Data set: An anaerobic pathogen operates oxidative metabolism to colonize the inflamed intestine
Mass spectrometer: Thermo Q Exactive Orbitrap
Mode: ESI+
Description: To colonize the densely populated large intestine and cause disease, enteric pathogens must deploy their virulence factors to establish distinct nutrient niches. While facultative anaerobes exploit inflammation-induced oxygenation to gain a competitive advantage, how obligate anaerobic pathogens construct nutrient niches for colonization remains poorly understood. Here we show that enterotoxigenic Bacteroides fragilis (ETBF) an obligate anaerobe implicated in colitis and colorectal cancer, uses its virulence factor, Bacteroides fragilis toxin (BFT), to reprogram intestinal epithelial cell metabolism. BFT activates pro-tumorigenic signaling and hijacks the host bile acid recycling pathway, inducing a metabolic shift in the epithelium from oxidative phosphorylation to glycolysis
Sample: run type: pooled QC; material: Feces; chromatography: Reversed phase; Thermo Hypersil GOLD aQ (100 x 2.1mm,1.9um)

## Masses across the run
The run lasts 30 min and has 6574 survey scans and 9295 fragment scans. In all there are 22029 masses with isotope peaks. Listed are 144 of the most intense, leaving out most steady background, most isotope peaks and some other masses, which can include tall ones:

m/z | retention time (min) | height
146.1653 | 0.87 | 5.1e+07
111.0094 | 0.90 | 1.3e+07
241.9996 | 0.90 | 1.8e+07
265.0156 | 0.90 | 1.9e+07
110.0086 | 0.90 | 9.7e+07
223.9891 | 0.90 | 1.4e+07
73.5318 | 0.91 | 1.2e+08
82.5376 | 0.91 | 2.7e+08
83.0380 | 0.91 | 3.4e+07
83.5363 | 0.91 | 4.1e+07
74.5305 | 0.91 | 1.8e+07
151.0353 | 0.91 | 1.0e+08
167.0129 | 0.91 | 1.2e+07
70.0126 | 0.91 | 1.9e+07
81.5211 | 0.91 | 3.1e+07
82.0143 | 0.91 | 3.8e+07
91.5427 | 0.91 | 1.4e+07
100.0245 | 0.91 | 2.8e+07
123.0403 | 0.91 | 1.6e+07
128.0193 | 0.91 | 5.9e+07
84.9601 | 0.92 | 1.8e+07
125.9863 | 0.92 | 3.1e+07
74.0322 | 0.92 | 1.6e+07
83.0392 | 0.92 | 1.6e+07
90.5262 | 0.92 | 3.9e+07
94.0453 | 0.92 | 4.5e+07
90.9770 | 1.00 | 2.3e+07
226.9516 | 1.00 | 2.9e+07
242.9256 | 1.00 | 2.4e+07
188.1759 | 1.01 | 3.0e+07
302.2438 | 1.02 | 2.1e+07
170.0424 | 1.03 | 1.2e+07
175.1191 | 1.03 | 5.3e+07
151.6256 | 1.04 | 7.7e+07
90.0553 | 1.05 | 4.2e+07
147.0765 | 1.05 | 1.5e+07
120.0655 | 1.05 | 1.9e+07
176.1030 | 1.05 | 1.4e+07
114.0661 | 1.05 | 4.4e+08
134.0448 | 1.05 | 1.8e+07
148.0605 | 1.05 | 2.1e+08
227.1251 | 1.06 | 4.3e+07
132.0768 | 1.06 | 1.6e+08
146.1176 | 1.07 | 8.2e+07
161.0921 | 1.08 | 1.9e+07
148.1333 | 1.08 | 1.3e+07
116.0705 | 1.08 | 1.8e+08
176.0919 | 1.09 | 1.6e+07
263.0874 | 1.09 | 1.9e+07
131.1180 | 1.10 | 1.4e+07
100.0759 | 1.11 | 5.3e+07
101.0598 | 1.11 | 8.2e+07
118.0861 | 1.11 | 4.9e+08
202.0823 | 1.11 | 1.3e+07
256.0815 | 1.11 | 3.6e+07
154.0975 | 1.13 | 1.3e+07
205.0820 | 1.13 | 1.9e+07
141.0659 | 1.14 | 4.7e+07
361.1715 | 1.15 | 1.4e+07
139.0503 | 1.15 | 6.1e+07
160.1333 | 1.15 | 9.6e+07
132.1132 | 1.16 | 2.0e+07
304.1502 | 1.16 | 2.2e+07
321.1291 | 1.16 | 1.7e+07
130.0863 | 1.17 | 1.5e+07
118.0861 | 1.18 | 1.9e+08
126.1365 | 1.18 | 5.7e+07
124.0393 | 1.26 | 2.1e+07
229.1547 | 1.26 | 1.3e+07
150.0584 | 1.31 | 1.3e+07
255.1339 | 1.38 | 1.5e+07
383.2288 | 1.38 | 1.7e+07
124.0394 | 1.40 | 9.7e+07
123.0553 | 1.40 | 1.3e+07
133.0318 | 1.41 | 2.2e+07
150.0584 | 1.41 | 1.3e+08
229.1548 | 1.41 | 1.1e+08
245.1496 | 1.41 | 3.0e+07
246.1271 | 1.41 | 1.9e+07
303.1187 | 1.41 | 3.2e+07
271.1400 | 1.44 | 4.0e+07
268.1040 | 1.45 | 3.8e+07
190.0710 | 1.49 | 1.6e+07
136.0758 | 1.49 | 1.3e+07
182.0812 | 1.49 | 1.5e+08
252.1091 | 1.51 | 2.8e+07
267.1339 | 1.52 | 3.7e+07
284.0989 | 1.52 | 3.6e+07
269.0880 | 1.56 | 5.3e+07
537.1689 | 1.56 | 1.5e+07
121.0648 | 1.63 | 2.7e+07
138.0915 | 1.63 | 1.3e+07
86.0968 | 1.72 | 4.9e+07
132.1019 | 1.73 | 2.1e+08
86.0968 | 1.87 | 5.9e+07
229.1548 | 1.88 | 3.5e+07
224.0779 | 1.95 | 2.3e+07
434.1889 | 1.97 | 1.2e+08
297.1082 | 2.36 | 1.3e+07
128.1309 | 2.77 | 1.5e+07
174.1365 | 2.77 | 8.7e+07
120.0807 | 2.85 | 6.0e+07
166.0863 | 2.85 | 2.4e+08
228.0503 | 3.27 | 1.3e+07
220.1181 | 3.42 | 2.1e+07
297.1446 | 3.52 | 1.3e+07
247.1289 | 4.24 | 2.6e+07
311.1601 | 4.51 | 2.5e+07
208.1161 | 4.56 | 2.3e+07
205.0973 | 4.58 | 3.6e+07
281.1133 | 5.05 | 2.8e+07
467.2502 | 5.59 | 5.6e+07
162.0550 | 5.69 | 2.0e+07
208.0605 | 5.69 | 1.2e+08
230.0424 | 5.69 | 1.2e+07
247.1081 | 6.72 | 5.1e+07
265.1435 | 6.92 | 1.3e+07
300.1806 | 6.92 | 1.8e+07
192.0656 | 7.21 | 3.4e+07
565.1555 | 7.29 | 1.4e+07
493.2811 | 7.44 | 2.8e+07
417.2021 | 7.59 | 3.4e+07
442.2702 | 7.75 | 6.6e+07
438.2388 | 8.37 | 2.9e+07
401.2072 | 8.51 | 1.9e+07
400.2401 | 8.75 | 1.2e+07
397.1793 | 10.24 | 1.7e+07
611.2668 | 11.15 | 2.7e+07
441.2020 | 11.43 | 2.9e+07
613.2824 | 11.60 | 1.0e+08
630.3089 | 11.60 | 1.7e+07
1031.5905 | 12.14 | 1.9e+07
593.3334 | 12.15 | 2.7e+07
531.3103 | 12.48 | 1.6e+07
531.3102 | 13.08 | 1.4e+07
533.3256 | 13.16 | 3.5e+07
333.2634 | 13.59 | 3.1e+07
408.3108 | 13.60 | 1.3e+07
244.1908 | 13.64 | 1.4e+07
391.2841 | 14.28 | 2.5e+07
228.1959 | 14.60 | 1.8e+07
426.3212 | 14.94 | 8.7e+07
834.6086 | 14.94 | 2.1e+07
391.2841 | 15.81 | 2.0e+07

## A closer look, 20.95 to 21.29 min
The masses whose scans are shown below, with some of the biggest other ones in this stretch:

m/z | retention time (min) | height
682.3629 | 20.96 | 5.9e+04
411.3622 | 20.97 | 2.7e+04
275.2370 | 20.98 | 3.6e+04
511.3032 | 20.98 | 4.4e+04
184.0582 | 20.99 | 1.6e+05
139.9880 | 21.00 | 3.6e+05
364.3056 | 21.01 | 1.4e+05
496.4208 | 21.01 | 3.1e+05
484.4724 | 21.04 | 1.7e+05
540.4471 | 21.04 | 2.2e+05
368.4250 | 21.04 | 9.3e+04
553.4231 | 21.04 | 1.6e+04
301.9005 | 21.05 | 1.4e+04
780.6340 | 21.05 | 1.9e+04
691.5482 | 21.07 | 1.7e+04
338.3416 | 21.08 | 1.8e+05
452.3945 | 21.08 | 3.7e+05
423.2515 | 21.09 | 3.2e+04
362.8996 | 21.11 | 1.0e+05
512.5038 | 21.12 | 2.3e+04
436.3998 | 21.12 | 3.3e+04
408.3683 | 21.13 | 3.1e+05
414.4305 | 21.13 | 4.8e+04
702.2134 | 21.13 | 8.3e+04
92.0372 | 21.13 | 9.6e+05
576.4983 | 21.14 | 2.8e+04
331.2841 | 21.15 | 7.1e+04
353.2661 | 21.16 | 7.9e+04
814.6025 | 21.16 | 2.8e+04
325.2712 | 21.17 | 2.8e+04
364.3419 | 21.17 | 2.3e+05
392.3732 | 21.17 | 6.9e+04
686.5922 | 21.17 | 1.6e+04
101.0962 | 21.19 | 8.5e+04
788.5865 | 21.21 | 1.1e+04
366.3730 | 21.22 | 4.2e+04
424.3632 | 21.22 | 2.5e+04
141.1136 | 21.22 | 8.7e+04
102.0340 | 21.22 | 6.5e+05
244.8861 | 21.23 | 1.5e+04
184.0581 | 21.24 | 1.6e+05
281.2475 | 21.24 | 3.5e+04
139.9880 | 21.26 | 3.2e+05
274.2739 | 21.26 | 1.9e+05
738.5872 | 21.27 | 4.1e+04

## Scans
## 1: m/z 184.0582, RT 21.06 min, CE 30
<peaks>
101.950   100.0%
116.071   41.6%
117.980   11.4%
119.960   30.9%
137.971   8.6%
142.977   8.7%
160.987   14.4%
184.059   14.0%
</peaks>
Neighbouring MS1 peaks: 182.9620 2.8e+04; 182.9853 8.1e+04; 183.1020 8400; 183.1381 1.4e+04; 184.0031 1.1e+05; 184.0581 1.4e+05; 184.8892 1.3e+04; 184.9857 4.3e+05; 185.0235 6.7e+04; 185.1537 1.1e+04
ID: Reads as inorganic or metal-containing ion.

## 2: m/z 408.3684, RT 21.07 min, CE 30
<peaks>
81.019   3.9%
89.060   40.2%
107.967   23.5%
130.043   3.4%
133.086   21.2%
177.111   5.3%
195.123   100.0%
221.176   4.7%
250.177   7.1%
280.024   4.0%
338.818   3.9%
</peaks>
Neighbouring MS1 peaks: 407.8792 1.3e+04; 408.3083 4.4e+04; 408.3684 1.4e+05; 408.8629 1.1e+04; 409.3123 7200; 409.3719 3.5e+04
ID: C22H50NO5+; most likely C22H46O5 as [M+NH4]+. No structure assigned.
Peak assignments: 195.123: C8H19O5+
Candidates for C22H46O5 [M+NH4]+, with the chance of each: 2-[2-[2-(2-tetradecoxyethoxy)ethoxy]ethoxy]ethanol, CCCCCCCCCCCCCCOCCOCCOCCOCCO: 30%; CCCCCCCCCCCCC(C)OCCOCCOCCOCCO (in silico): 3%; none of these: 67%

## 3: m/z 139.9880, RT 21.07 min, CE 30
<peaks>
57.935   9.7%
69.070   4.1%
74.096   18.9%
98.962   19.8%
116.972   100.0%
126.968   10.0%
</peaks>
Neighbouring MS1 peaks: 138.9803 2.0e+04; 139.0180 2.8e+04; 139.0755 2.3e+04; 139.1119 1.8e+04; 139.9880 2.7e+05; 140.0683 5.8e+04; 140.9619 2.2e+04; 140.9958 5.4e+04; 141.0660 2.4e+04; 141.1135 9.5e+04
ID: Reads as nickel adduct ion (NiC4H6N2+).

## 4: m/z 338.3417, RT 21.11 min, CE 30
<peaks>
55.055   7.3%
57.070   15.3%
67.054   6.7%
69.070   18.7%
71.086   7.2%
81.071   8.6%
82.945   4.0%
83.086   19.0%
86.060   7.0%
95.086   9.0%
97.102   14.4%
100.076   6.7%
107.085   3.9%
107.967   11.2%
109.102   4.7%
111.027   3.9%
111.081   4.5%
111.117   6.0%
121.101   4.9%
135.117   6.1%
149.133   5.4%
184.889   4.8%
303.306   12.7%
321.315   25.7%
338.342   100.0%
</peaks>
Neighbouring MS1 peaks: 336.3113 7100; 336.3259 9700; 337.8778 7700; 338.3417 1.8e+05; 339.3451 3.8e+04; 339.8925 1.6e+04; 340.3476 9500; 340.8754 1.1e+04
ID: Tentatively the lipid FA 22:1 amide (C22H43NO, [M+H]+).
Peak assignments: 338.342: C22H44NO+ precursor; 321.315: C22H41O+; 303.306: C22H39+; 149.133: C11H17+; 135.117: C10H15+; 121.101: C9H13+; 111.117: C8H15+; 111.081: C7H11O+; 109.102: C8H13+; 107.085: C8H11+; 100.076: C5H10NO+; 97.102: C7H13+; 95.086: C7H11+; 86.060: C4H8NO+; 83.086: C6H11+; 81.071: C6H9+; 71.086: C5H11+; 69.070: C5H9+; 67.054: C5H7+; 57.070: C4H9+; 55.055: C4H7+

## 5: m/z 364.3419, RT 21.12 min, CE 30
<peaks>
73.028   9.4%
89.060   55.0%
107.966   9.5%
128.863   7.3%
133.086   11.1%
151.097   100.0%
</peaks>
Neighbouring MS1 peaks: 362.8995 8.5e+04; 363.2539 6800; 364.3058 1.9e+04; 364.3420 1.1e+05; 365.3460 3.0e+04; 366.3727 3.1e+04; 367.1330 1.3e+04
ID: Tentatively 2-[2-(2-tetradecoxyethoxy)ethoxy]ethanol, CCCCCCCCCCCCCCOCCOCCOCCO or a related isomer (C20H42O4, [M+NH4]+).
Peak assignments: 151.097: C6H15O4+; 73.028: C3H5O2+

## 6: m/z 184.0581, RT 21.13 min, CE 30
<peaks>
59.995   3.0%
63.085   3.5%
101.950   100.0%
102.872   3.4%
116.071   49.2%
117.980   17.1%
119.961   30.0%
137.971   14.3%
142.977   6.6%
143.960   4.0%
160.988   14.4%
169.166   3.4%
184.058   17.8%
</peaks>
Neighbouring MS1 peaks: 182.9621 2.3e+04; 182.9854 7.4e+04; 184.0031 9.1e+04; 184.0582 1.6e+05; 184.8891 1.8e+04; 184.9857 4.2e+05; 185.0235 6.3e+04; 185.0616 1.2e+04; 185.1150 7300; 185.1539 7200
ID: Reads as inorganic or metal-containing ion.

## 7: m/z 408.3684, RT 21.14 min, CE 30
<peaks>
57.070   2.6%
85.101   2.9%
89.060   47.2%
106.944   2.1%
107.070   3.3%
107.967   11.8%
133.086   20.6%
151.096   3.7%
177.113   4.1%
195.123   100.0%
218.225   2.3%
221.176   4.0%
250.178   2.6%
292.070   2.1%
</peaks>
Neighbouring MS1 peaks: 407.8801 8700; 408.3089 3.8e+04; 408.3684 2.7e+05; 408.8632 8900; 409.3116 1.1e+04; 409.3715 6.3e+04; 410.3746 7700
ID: C22H50NO5+; most likely C22H46O5 as [M+NH4]+. No structure assigned.
Peak assignments: 195.123: C8H19O5+
Candidates for C22H46O5 [M+NH4]+, with the chance of each: 2-[2-[2-(2-tetradecoxyethoxy)ethoxy]ethoxy]ethanol, CCCCCCCCCCCCCCOCCOCCOCCOCCO: 30%; CCCCCCCCCCCCC(C)OCCOCCOCCOCCO (in silico): 3%; none of these: 67%

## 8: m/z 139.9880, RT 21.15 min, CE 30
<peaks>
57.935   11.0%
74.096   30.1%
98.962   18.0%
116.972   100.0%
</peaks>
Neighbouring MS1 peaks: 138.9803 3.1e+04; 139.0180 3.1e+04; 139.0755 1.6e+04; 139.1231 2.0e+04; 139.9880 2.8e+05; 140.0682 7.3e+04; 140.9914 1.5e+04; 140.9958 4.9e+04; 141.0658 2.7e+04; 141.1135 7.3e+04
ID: Reads as inorganic or metal-containing ion.

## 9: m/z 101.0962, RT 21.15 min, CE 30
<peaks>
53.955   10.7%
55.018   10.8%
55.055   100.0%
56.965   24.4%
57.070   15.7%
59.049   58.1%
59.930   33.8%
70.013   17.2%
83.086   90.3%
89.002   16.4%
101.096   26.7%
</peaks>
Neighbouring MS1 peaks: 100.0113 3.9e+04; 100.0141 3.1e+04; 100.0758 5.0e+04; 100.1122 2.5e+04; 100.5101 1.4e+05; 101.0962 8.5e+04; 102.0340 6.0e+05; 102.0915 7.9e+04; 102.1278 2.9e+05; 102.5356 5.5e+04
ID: C6H13O+; most likely C6H12O as [M+H]+. No structure assigned. The spectrum may be mixed.
Peak assignments: 101.096: C6H13O+ precursor; 83.086: C6H11+; 59.049: C3H7O+; 57.070: C4H9+; 55.055: C4H7+
Candidates for C6H12O [M+H]+, with the chance of each: Methyl isobutyl ketone, CC(=O)CC(C)C: 34%; 3-Hexen-1-ol, CCC=CCCO: 3%; Ethyl isopropyl ketone, CCC(=O)C(C)C: 3%; none of these: 60%

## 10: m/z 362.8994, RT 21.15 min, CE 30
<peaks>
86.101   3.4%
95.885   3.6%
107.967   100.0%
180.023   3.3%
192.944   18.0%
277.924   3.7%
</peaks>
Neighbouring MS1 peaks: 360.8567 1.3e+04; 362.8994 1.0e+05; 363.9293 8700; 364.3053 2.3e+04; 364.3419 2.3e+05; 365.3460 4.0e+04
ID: Reads as salt cluster ion (N4O12Na5+).

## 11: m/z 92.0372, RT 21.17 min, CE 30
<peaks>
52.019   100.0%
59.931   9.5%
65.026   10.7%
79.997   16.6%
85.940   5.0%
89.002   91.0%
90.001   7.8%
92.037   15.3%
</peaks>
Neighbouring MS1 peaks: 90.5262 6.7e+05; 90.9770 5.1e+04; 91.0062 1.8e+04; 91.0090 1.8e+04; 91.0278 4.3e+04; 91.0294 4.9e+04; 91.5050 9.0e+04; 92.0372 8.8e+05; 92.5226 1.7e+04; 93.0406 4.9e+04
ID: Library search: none. No confident formula. Precursor loses HCN to 65.026. By mass alone: 52.019 C3H2N+.

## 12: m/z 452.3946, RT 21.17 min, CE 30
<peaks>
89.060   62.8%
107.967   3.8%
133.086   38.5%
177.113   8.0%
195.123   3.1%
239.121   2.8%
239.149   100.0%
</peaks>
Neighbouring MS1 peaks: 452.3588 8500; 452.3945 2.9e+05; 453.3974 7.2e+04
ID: [M+NH4]+ of C24H50O6; probably CCCCCCCCCCCCCCOCCOCCOCCOCCOCCO or a near isomer. Class: Organooxygen compounds.
Peak assignments: 239.149: C10H23O6+

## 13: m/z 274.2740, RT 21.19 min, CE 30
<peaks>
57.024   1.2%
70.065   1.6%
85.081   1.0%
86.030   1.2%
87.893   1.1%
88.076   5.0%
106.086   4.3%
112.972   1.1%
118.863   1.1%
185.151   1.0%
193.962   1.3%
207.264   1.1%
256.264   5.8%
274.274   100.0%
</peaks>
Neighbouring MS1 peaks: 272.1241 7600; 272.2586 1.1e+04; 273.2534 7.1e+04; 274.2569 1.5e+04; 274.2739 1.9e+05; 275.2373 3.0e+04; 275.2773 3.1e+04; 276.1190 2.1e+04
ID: Ion formula C16H36NO2+; adduct and structure open.
Peak assignments: 274.274: C16H36NO2+ precursor; 256.264: C16H34NO+; 106.086: C4H12NO2+; 88.076: C4H10NO+; 70.065: C4H8N+

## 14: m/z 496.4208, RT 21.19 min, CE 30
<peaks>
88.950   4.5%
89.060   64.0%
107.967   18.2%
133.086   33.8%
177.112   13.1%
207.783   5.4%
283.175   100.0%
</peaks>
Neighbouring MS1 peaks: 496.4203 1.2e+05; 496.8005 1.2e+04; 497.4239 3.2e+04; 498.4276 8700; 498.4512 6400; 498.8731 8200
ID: C26H58NO7+; most likely C26H54O7 as [M+NH4]+. No structure assigned. Class: Organooxygen compounds.
Peak assignments: 283.175: C12H27O7+

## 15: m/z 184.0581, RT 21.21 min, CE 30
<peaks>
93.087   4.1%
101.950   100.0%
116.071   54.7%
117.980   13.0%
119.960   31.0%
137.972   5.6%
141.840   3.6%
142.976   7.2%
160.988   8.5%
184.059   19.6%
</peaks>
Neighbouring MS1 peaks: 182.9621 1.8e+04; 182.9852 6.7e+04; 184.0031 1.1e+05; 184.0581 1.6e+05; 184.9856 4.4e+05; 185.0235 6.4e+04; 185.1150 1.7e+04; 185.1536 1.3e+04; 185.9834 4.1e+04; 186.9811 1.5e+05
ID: Reads as inorganic or metal-containing ion.

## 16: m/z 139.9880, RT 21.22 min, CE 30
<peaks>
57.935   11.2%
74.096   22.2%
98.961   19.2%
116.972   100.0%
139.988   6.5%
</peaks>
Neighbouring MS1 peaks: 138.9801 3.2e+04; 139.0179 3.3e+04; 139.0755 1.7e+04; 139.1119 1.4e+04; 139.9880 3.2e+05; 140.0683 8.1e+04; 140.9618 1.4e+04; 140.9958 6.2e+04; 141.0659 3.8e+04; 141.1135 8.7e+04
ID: Reads as inorganic or metal-containing ion.

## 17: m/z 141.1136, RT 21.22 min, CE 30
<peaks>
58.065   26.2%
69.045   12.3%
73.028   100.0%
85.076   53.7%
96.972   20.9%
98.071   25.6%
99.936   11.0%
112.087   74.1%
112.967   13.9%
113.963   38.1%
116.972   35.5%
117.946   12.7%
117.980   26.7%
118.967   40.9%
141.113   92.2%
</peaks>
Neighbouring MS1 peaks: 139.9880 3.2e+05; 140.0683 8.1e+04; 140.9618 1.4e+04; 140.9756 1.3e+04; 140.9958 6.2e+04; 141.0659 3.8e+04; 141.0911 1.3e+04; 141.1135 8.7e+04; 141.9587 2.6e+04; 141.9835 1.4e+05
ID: Ion formula C6H13N4+; adduct and structure open. The spectrum may be mixed.

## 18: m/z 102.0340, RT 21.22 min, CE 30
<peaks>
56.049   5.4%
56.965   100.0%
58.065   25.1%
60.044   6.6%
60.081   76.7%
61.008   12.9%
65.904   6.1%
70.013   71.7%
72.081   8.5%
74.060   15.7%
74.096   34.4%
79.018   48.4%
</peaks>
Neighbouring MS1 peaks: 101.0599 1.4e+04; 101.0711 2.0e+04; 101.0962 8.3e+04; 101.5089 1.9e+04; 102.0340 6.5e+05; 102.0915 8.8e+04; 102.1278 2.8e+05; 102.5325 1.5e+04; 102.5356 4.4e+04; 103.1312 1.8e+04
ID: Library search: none. No confident formula.

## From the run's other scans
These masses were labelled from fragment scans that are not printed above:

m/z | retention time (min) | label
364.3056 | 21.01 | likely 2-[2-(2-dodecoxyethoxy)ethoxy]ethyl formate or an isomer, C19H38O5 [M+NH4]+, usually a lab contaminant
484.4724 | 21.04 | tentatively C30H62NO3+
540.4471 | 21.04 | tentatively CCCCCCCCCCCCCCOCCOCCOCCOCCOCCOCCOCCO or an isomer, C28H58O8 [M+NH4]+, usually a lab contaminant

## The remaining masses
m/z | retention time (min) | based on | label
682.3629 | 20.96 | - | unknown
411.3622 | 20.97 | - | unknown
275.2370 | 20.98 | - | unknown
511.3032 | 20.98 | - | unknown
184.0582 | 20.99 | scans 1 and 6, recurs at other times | probably an inorganic or metal-containing ion (perhaps background, or a peak's tail)
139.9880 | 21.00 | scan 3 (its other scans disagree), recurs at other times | probably a nickel adduct ion (perhaps background, or a peak's tail)
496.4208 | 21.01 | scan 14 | probably C26H54O7 [M+NH4]+
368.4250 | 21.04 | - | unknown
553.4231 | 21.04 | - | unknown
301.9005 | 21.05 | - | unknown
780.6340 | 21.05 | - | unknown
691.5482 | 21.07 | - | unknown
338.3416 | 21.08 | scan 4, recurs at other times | tentatively FA 22:1 amide, C22H43NO [M+H]+, usually a lab contaminant (perhaps background, or a peak's tail)
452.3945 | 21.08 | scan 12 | likely CCCCCCCCCCCCCCOCCOCCOCCOCCOCCO or an isomer, C24H50O6 [M+NH4]+, usually a lab contaminant
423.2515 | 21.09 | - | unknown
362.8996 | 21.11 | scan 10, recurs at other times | probably a salt cluster ion (perhaps background, or a peak's tail)
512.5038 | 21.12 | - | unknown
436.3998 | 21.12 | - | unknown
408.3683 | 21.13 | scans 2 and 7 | probably C22H46O5 [M+NH4]+
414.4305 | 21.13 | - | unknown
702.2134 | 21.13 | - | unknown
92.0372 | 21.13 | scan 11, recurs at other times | unknown (perhaps background, or a peak's tail)
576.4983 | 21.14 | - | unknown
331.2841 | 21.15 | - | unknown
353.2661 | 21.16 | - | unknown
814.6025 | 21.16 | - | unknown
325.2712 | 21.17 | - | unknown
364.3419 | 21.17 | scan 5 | tentatively 2-[2-(2-tetradecoxyethoxy)ethoxy]ethanol or an isomer, C20H42O4 [M+NH4]+, usually a lab contaminant
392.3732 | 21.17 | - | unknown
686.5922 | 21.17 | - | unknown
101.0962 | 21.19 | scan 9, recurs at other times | probably C6H12O [M+H]+ (the spectrum may be mixed) (perhaps background, or a peak's tail)
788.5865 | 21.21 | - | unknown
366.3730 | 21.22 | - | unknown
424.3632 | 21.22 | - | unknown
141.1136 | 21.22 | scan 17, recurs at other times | probably C6H13N4+ (the spectrum may be mixed) (perhaps background, or a peak's tail)
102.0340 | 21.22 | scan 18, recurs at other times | unknown (perhaps background, or a peak's tail)
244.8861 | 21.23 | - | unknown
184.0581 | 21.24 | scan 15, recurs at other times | probably an inorganic or metal-containing ion (perhaps background, or a peak's tail)
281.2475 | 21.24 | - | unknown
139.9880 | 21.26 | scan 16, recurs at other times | probably an inorganic or metal-containing ion (perhaps background, or a peak's tail)
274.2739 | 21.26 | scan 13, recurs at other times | C16H36NO2+ (perhaps background, or a peak's tail)
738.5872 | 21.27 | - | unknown